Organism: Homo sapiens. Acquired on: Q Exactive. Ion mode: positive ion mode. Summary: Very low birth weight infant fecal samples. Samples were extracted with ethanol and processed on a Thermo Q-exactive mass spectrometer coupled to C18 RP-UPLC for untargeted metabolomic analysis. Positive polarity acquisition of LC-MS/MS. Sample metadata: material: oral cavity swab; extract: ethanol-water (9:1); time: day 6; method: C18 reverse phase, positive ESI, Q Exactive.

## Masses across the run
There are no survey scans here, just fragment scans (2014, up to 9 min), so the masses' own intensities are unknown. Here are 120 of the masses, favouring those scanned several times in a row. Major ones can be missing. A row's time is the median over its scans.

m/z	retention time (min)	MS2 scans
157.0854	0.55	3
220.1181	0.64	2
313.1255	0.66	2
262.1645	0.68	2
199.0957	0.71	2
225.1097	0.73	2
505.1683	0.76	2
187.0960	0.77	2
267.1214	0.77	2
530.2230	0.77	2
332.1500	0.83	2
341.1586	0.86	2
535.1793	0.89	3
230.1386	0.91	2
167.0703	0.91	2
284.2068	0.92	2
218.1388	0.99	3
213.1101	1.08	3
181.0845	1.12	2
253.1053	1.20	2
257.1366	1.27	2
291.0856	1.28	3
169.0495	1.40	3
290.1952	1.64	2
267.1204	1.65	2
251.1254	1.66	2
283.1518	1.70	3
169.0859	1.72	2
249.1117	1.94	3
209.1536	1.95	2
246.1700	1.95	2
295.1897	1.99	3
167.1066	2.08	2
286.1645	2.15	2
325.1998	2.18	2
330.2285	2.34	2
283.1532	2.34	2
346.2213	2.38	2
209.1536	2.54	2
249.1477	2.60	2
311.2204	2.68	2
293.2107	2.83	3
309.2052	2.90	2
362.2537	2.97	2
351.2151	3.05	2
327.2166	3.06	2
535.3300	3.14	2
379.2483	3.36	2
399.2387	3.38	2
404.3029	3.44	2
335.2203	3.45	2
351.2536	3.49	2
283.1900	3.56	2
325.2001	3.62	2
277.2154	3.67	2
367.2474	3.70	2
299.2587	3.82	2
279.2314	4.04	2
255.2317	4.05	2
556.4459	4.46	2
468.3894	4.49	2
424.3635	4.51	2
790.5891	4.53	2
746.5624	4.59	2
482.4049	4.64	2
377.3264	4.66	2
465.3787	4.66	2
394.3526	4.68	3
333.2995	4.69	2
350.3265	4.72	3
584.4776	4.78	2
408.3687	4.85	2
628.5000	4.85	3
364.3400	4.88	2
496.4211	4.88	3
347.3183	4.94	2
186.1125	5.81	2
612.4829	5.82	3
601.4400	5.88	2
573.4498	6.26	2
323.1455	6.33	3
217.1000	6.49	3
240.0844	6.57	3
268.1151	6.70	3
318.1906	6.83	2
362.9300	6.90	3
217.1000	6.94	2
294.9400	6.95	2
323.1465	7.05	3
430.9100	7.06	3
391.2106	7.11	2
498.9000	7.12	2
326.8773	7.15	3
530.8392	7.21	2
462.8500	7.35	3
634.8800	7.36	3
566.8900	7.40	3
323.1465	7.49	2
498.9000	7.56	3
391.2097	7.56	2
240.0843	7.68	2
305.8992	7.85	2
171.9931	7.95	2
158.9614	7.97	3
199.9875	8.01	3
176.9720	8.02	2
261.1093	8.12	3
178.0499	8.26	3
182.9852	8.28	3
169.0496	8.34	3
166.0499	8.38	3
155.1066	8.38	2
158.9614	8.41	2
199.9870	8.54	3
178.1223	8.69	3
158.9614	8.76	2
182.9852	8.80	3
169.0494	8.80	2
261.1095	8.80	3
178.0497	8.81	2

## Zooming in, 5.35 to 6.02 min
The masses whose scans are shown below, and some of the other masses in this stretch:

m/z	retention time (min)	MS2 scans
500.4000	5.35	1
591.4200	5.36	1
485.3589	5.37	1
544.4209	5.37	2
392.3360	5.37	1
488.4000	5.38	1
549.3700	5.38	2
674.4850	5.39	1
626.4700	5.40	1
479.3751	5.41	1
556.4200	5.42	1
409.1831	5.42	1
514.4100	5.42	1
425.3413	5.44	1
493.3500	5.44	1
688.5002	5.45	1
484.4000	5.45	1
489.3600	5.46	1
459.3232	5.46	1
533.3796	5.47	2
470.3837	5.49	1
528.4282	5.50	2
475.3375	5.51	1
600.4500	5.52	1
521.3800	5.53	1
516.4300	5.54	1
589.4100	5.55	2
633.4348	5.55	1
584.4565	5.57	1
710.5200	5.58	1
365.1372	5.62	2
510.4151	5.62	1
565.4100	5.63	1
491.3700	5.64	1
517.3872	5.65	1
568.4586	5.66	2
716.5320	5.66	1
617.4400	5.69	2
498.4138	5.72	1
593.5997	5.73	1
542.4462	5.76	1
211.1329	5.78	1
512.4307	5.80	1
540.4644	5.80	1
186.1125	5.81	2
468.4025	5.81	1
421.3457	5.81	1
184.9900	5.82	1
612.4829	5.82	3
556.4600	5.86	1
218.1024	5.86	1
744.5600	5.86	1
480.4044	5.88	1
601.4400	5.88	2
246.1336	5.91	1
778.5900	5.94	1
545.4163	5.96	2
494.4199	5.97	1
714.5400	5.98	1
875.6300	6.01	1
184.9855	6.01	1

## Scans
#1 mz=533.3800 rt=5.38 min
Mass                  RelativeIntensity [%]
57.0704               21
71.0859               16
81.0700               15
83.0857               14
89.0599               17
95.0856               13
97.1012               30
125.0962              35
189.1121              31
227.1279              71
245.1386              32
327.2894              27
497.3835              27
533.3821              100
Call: Best ion formula, uncertain: C30H54NaO6+. This scan alone may not settle the call.
Fragment ions:
  m/z 57.0704 C4H9+
  m/z 71.0859 C5H11+
  m/z 81.0700 C6H9+
  m/z 83.0857 C6H11+
  m/z 95.0856 C7H11+
  m/z 97.1012 C7H13+
  m/z 189.1121 C9H17O4+
  m/z 227.1279 C12H19O4+
  m/z 245.1386 C12H21O5+
  m/z 327.2894 C20H39O3+
  m/z 533.3821 C30H54NaO6+ precursor

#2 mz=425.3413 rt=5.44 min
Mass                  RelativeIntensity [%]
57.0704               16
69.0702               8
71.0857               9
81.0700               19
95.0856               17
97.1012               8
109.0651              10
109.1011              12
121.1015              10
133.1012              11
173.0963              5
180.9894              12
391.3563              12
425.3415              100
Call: Best ion formula, uncertain: C29H45O2+.
Fragment ions:
  m/z 57.0704 C4H9+
  m/z 69.0702 C5H9+
  m/z 71.0857 C5H11+
  m/z 81.0700 C6H9+
  m/z 95.0856 C7H11+
  m/z 97.1012 C7H13+
  m/z 109.0651 C7H9O+
  m/z 109.1011 C8H13+
  m/z 173.0963 C12H13O+
  m/z 425.3415 C29H45O2+ precursor

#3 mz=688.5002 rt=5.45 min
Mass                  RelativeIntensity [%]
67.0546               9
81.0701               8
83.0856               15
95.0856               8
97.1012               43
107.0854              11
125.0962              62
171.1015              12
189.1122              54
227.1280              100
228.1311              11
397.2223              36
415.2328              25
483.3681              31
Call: Best ion formula, uncertain: C37H70NO10+.
Fragment ions:
  m/z 67.0546 C5H7+
  m/z 81.0701 C6H9+
  m/z 83.0856 C6H11+
  m/z 95.0856 C7H11+
  m/z 97.1012 C7H13+
  m/z 107.0854 C8H11+
  m/z 171.1015 C9H15O3+
  m/z 189.1122 C9H17O4+
  m/z 227.1280 C12H19O4+
  m/z 415.2328 C21H35O8+
  m/z 483.3681 C28H51O6+

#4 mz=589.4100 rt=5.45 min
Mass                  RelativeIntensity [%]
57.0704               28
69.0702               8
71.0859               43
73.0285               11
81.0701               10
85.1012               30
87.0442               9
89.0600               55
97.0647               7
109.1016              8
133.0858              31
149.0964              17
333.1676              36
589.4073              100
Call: Best ion formula, uncertain: C33H58NaO7+. Another ion of the same compound would help confirm this.
Fragment ions:
  m/z 57.0704 C4H9+
  m/z 69.0702 C5H9+
  m/z 71.0859 C5H11+
  m/z 73.0285 C3H5O2+
  m/z 81.0701 C6H9+
  m/z 85.1012 C6H13+
  m/z 87.0442 C4H7O2+
  m/z 97.0647 C6H9O+
  m/z 109.1016 C8H13+
  m/z 333.1676 C17H26NaO5+
  m/z 589.4073 C33H58NaO7+ precursor

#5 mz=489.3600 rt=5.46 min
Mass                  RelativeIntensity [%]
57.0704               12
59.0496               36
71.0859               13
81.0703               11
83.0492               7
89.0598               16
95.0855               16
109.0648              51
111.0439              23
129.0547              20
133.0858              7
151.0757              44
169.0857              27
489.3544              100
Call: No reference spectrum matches. No formula scored well. Fragments with one fitting formula: 95.0855 C7H11+, 89.0598 C4H9O2+, 81.0703 C6H9+, 71.0859 C5H11+, 59.0496 C3H7O+, 57.0704 C4H9+.

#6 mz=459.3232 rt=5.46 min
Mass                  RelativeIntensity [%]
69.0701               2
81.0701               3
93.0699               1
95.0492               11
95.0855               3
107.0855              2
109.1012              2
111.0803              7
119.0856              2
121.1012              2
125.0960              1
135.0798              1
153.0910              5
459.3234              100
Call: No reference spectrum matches. Tentative formulas, best first: C25H48O5P+, score 0.16; C32H43O2+, score 0.12. Fragments with one fitting formula: 119.0856 C9H11+, 109.1012 C8H13+, 107.0855 C8H11+, 95.0855 C7H11+, 93.0699 C7H9+, 81.0701 C6H9+, 69.0701 C5H9+.

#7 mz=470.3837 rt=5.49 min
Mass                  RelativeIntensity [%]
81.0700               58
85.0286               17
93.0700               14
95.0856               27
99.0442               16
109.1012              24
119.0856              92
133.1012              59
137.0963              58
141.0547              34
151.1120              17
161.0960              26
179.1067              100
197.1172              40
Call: Best ion formula, uncertain: C27H52NO5+. Another ion of the same compound would help confirm this.
Fragment ions:
  m/z 81.0700 C6H9+
  m/z 85.0286 C4H5O2+
  m/z 93.0700 C7H9+
  m/z 95.0856 C7H11+
  m/z 99.0442 C5H7O2+
  m/z 109.1012 C8H13+
  m/z 119.0856 C9H11+
  m/z 137.0963 C9H13O+
  m/z 141.0547 C7H9O3+
  m/z 151.1120 C10H15O+
  m/z 161.0960 C11H13O+
  m/z 179.1067 C11H15O2+
  m/z 197.1172 C11H17O3+

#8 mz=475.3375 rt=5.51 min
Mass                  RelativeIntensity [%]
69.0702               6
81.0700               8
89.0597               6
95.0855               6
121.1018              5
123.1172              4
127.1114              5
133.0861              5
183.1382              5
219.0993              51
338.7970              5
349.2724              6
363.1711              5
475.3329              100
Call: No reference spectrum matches. Tentative formulas, best first: C24H47N2O7+, score 0.10. Fragments with one fitting formula: 123.1172 C9H15+, 95.0855 C7H11+, 89.0597 C4H9O2+, 81.0700 C6H9+, 69.0702 C5H9+.

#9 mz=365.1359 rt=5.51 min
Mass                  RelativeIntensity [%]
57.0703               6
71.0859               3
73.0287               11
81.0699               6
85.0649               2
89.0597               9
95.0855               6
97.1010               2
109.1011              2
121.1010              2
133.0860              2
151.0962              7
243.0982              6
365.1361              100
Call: Tentatively Di(propylene glycol) dibenzoate, CC(COCC(C)OC(=O)c1ccccc1)OC(=O)c1ccccc1 (C20H22O5, [M+Na]+). Class: Benzene and substituted derivatives. Another ion of the same compound would help confirm this.
Fragment ions:
  m/z 57.0703 C4H9+
  m/z 71.0859 C5H11+
  m/z 73.0287 C3H5O2+
  m/z 81.0699 C6H9+
  m/z 85.0649 C5H9O+
  m/z 95.0855 C7H11+
  m/z 97.1010 C7H13+
  m/z 109.1011 C8H13+
  m/z 151.0962 C6H15O4+
  m/z 243.0982 C13H16NaO3+
  m/z 365.1361 C20H22NaO5+ precursor

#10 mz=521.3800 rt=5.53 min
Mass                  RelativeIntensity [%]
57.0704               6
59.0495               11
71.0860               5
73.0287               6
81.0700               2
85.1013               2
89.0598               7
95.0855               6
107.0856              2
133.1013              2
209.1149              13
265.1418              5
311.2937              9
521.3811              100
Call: Best ion formula, uncertain: C29H54NaO6+.
Fragment ions:
  m/z 57.0704 C4H9+
  m/z 59.0495 C3H7O+
  m/z 71.0860 C5H11+
  m/z 73.0287 C3H5O2+
  m/z 81.0700 C6H9+
  m/z 85.1013 C6H13+
  m/z 95.0855 C7H11+
  m/z 107.0856 C8H11+
  m/z 209.1149 C10H18NaO3+
  m/z 311.2937 C20H39O2+
  m/z 521.3811 C29H54NaO6+ precursor

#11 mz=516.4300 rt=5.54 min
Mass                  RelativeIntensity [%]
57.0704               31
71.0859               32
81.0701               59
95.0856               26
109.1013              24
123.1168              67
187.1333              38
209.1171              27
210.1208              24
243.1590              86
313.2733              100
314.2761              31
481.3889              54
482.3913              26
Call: Best ion formula, uncertain: C29H58NO6+.
Fragment ions:
  m/z 57.0704 C4H9+
  m/z 71.0859 C5H11+
  m/z 81.0701 C6H9+
  m/z 95.0856 C7H11+
  m/z 109.1013 C8H13+
  m/z 123.1168 C9H15+
  m/z 187.1333 C10H19O3+
  m/z 209.1171 C12H17O3+
  m/z 243.1590 C13H23O4+
  m/z 313.2733 C19H37O3+
  m/z 481.3889 C29H53O5+ (H2O + NH3 lost)

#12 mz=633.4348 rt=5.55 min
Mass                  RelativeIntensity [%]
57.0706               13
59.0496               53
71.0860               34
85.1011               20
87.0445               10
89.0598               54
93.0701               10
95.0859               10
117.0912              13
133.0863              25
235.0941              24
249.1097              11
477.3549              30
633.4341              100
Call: Likely formula C32H66O9 ([M+K]+, ion C32H66KO9+). Another ion of the same compound would help confirm this.
Fragment ions:
  m/z 57.0706 C4H9+
  m/z 59.0496 C3H7O+
  m/z 71.0860 C5H11+
  m/z 85.1011 C6H13+
  m/z 87.0445 C4H7O2+
  m/z 93.0701 C7H9+
  m/z 95.0859 C7H11+
  m/z 117.0912 C6H13O2+
  m/z 633.4341 C32H66KO9+ precursor

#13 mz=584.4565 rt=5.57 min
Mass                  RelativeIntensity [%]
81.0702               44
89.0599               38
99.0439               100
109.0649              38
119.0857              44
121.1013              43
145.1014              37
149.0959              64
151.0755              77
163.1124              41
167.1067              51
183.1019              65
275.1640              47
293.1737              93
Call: Best ion formula, uncertain: C33H62NO7+. This scan alone may not settle the call.
Fragment ions:
  m/z 81.0702 C6H9+
  m/z 99.0439 C5H7O2+
  m/z 109.0649 C7H9O+
  m/z 119.0857 C9H11+
  m/z 145.1014 C11H13+
  m/z 151.0755 C9H11O2+
  m/z 163.1124 C11H15O+
  m/z 167.1067 C10H15O2+
  m/z 183.1019 C10H15O3+
  m/z 275.1640 C17H23O3+
  m/z 293.1737 C17H25O4+

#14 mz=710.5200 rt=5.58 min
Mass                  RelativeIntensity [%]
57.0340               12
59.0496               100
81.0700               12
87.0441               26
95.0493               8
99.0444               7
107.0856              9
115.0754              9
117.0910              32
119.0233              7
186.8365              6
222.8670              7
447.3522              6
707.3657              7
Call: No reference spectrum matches. Tentative formulas, best first: C40H72NO9+, score 0.42. Fragments with one fitting formula: 107.0856 C8H11+, 87.0441 C4H7O2+, 81.0700 C6H9+, 59.0496 C3H7O+, 57.0340 C3H5O+.

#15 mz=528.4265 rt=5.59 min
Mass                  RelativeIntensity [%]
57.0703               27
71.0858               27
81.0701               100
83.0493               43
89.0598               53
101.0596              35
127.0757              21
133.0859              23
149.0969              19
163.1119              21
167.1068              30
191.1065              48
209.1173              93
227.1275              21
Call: Likely formula C30H54O6 ([M+NH4]+, ion C30H58NO6+).
Fragment ions:
  m/z 57.0703 C4H9+
  m/z 71.0858 C5H11+
  m/z 81.0701 C6H9+
  m/z 83.0493 C5H7O+
  m/z 101.0596 C5H9O2+
  m/z 127.0757 C7H11O2+
  m/z 163.1119 C11H15O+
  m/z 167.1068 C10H15O2+
  m/z 191.1065 C12H15O2+
  m/z 209.1173 C12H17O3+
  m/z 227.1275 C12H19O4+

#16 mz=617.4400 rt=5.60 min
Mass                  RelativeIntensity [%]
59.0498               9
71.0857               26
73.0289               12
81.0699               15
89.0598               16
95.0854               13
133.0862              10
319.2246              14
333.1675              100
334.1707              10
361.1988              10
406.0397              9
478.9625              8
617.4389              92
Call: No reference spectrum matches. No formula scored well. Fragments with one fitting formula: 95.0854 C7H11+, 89.0598 C4H9O2+, 81.0699 C6H9+, 73.0289 C3H5O2+, 71.0857 C5H11+, 59.0498 C3H7O+.

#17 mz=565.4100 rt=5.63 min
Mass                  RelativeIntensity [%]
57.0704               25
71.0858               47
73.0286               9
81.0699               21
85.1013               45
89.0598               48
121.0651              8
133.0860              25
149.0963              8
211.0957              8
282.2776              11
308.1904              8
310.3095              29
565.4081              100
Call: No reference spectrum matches. No formula scored well. Fragments with one fitting formula: 89.0598 C4H9O2+, 85.1013 C6H13+, 81.0699 C6H9+, 73.0286 C3H5O2+, 71.0858 C5H11+, 57.0704 C4H9+.

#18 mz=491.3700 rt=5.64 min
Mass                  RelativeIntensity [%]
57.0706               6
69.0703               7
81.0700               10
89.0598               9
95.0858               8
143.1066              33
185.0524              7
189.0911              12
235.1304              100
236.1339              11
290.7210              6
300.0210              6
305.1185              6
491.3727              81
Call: Likely formula C28H52O5 ([M+Na]+, ion C28H52NaO5+).
Fragment ions:
  m/z 57.0706 C4H9+
  m/z 69.0703 C5H9+
  m/z 81.0700 C6H9+
  m/z 95.0858 C7H11+
  m/z 143.1066 C8H15O2+
  m/z 189.0911 C12H13O2+
  m/z 235.1304 C12H20NaO3+
  m/z 491.3727 C28H52NaO5+ precursor

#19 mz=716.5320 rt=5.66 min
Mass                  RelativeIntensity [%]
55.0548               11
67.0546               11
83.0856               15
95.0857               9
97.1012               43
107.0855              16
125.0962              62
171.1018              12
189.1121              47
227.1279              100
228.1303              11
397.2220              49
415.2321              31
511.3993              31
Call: Best ion formula, uncertain: C39H74NO10+.
Fragment ions:
  m/z 55.0548 C4H7+
  m/z 67.0546 C5H7+
  m/z 83.0856 C6H11+
  m/z 95.0857 C7H11+
  m/z 97.1012 C7H13+
  m/z 107.0855 C8H11+
  m/z 171.1018 C9H15O3+
  m/z 189.1121 C9H17O4+
  m/z 227.1279 C12H19O4+
  m/z 415.2321 C21H35O8+
  m/z 511.3993 C30H55O6+

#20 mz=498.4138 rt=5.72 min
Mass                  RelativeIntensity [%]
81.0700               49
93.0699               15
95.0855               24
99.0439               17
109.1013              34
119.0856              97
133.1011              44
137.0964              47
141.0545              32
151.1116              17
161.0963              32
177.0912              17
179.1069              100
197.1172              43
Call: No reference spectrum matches. Tentative formulas, best first: C29H56NO5+, score 0.73. Under C29H56NO5+: assigned ions: 197.1172 C11H17O3+, 179.1069 C11H15O2+, 177.0912 C11H13O2+, 161.0963 C11H13O+, 151.1116 C10H15O+, 141.0545 C7H9O3+, 137.0964 C9H13O+, 119.0856 C9H11+, 109.1013 C8H13+, 99.0439 C5H7O2+, 95.0855 C7H11+, 93.0699 C7H9+, 81.0700 C6H9+.

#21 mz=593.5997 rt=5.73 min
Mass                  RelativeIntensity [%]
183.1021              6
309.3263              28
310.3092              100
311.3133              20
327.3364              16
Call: [M+H]+ of C38H76N2O2; probably CCCCCCCCCCCCCCCCCC(=O)NCCNC(=O)CCCCCCCCCCCCCCCCC or a near isomer. Class: Fatty Acyls.
Fragment ions:
  m/z 309.3263 C20H41N2+
  m/z 310.3092 C20H40NO+
  m/z 327.3364 C20H43N2O+

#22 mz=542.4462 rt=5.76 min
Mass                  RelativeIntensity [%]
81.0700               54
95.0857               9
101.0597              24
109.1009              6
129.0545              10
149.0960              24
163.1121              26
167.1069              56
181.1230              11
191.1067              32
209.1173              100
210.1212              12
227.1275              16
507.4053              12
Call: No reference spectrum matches. No formula scored well. Fragments with one fitting formula: 109.1009 C8H13+, 95.0857 C7H11+, 81.0700 C6H9+.

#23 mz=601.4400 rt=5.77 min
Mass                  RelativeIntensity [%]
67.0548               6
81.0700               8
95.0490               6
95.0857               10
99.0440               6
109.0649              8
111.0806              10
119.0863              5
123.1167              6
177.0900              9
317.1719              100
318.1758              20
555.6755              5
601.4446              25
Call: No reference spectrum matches. No formula scored well. Fragments with one fitting formula: 123.1167 C9H15+, 119.0863 C9H11+, 95.0857 C7H11+, 81.0700 C6H9+, 67.0548 C5H7+.

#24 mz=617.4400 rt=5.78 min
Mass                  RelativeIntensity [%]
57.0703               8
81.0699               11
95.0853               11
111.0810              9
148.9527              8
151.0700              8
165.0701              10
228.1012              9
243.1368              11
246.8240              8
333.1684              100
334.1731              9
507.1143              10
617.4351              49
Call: Likely formula C35H62O7 ([M+Na]+, ion C35H62NaO7+). Another ion of the same compound would help confirm this.
Fragment ions:
  m/z 57.0703 C4H9+
  m/z 81.0699 C6H9+
  m/z 95.0853 C7H11+
  m/z 111.0810 C7H11O+
  m/z 165.0701 C13H9+
  m/z 617.4351 C35H62NaO7+ precursor

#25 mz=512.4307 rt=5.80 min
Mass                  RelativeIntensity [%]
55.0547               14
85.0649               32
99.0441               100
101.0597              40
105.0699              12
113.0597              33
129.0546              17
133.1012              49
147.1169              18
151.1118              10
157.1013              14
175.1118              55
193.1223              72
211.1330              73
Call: Likely formula C30H54O5 ([M+NH4]+, ion C30H58NO5+).
Fragment ions:
  m/z 55.0547 C4H7+
  m/z 85.0649 C5H9O+
  m/z 99.0441 C5H7O2+
  m/z 101.0597 C5H9O2+
  m/z 105.0699 C8H9+
  m/z 113.0597 C6H9O2+
  m/z 129.0546 C6H9O3+
  m/z 147.1169 C11H15+
  m/z 151.1118 C10H15O+
  m/z 157.1013 C12H13+
  m/z 175.1118 C12H15O+
  m/z 193.1223 C12H17O2+
  m/z 211.1330 C12H19O3+

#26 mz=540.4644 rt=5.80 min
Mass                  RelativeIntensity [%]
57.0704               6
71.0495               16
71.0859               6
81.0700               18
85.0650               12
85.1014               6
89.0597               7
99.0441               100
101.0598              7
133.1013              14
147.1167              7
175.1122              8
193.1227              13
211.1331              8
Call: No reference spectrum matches. Tentative formulas, best first: C32H62NO5+, score 0.49. Fragments with one fitting formula: 147.1167 C11H15+, 89.0597 C4H9O2+, 85.1014 C6H13+, 81.0700 C6H9+, 71.0859 C5H11+, 57.0704 C4H9+.

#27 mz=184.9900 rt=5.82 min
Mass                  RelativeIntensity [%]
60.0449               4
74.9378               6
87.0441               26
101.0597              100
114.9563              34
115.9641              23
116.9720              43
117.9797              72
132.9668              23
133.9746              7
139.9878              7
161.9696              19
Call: Likely inorganic or metal-containing ion.

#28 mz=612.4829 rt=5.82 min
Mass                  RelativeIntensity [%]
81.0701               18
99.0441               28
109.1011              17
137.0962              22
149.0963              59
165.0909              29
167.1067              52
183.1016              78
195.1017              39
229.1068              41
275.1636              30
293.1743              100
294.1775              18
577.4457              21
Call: Best ion formula, uncertain: C35H66NO7+.
Fragment ions:
  m/z 81.0701 C6H9+
  m/z 99.0441 C5H7O2+
  m/z 109.1011 C8H13+
  m/z 137.0962 C9H13O+
  m/z 165.0909 C10H13O2+
  m/z 167.1067 C10H15O2+
  m/z 183.1016 C10H15O3+
  m/z 195.1017 C11H15O3+
  m/z 229.1068 C11H17O5+
  m/z 275.1636 C17H23O3+
  m/z 293.1743 C17H25O4+
  m/z 577.4457 C35H61O6+ (H2O + NH3 lost)

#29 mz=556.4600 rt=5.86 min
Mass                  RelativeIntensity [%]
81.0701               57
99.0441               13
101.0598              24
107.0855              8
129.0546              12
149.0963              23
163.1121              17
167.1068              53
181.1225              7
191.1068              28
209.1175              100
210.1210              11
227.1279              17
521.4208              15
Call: Likely formula C32H58O6 ([M+NH4]+, ion C32H62NO6+).
Fragment ions:
  m/z 81.0701 C6H9+
  m/z 99.0441 C5H7O2+
  m/z 101.0598 C5H9O2+
  m/z 107.0855 C8H11+
  m/z 129.0546 C6H9O3+
  m/z 163.1121 C11H15O+
  m/z 167.1068 C10H15O2+
  m/z 181.1225 C11H17O2+
  m/z 191.1068 C12H15O2+
  m/z 209.1175 C12H17O3+
  m/z 227.1279 C12H19O4+
  m/z 521.4208 C32H57O5+ (H2O + NH3 lost)

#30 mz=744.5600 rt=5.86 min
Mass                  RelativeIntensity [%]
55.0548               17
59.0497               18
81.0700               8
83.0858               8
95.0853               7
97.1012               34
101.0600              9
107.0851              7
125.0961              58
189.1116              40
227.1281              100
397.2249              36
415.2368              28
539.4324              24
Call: Best ion formula, uncertain: C41H78NO10+. Class: Glycerolipids.
Fragment ions:
  m/z 55.0548 C4H7+
  m/z 59.0497 C3H7O+
  m/z 81.0700 C6H9+
  m/z 83.0858 C6H11+
  m/z 95.0853 C7H11+
  m/z 97.1012 C7H13+
  m/z 101.0600 C5H9O2+
  m/z 107.0851 C8H11+
  m/z 189.1116 C9H17O4+
  m/z 227.1281 C12H19O4+
  m/z 539.4324 C32H59O6+

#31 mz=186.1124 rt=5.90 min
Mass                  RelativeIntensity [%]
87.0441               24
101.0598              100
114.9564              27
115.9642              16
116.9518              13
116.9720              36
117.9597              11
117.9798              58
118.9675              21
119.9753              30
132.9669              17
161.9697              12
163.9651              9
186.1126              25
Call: Best ion formula, uncertain: C9H16NO3+. Much of the strong signal is not assigned to this ion.

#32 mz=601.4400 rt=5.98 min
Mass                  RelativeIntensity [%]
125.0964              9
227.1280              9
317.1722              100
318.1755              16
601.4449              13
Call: Best ion formula, uncertain: C35H62NaO6+. Another ion of the same compound would help confirm this.
Fragment ions:
  m/z 227.1280 C12H19O4+
  m/z 317.1722 C17H26NaO4+
  m/z 601.4449 C35H62NaO6+ precursor

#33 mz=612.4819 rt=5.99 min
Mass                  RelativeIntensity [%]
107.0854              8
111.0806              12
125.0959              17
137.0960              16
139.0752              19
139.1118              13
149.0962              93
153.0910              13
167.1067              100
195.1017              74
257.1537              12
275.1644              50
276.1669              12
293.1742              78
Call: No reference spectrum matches. Tentative formulas, best first: C35H66NO7+, score 0.60. Under C35H66NO7+: fragments: 293.1742 C17H25O4+, 275.1644 C17H23O3+, 257.1537 C17H21O2+, 195.1017 C11H15O3+, 167.1067 C10H15O2+, 153.0910 C9H13O2+, 139.1118 C9H15O+, 139.0752 C8H11O2+, 137.0960 C9H13O+, 111.0806 C7H11O+, 107.0854 C8H11+.

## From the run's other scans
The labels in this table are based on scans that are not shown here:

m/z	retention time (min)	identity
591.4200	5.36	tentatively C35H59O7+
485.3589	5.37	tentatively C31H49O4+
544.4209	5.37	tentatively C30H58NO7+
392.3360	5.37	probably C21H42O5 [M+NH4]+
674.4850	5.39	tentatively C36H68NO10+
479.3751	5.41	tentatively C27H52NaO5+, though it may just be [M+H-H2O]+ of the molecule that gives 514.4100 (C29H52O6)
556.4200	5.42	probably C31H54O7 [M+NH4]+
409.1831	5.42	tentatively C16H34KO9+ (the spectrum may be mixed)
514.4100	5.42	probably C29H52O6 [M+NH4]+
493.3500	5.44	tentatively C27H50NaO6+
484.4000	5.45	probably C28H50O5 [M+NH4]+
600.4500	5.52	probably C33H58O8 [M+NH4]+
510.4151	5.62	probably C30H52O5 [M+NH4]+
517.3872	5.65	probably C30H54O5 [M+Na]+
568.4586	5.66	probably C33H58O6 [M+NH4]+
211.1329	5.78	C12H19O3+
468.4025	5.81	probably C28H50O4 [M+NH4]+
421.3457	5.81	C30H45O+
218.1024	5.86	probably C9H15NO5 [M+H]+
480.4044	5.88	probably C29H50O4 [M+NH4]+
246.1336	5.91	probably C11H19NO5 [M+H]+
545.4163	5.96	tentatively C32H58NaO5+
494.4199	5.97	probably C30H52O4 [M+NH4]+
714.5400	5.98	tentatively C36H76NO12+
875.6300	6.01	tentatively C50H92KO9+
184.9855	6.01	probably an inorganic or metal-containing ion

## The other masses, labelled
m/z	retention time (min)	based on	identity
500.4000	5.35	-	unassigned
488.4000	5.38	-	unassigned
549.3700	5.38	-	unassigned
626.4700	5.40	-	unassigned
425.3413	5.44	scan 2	tentatively C29H45O2+
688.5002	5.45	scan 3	tentatively C37H70NO10+
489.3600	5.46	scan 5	unassigned
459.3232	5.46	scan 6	unassigned
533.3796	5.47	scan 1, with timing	probably [M+Na]+ of the molecule that gives 528.4282 (C30H54O6)
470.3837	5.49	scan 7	tentatively C27H52NO5+
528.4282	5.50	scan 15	probably C30H54O6 [M+NH4]+
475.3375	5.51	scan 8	unassigned
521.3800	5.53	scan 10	tentatively C29H54NaO6+
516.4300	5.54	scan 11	tentatively C29H58NO6+
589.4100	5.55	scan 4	tentatively C33H58NaO7+
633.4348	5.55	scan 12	probably C32H66O9 [M+K]+
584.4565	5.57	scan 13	tentatively C33H62NO7+
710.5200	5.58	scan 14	unassigned
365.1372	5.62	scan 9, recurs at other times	tentatively Di(propylene glycol) dibenzoate, C20H22O5 [M+Na]+, usually a lab contaminant (perhaps background, or a peak's tail)
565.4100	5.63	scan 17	unassigned
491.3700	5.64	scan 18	probably C28H52O5 [M+Na]+
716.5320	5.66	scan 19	tentatively C39H74NO10+
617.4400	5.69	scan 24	probably C35H62O7 [M+Na]+
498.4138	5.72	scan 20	unassigned
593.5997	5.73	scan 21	likely CCCCCCCCCCCCCCCCCC(=O)NCCNC(=O)CCCCCCCCCCCCCCCCC or an isomer, C38H76N2O2 [M+H]+, usually a lab contaminant
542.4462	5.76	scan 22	unassigned
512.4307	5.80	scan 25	probably C30H54O5 [M+NH4]+
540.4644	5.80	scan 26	unassigned
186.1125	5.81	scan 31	tentatively C9H16NO3+ (the spectrum may be mixed)
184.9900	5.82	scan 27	probably an inorganic or metal-containing ion
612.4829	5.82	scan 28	tentatively C35H66NO7+
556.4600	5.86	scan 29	probably C32H58O6 [M+NH4]+
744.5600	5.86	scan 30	tentatively C41H78NO10+
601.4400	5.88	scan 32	tentatively C35H62NaO6+
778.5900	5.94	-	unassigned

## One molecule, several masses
- At 5.50 min, 2 masses probably come from one molecule, C30H54O6: 528.4282 [M+NH4]+ and 533.3796 [M+Na]+.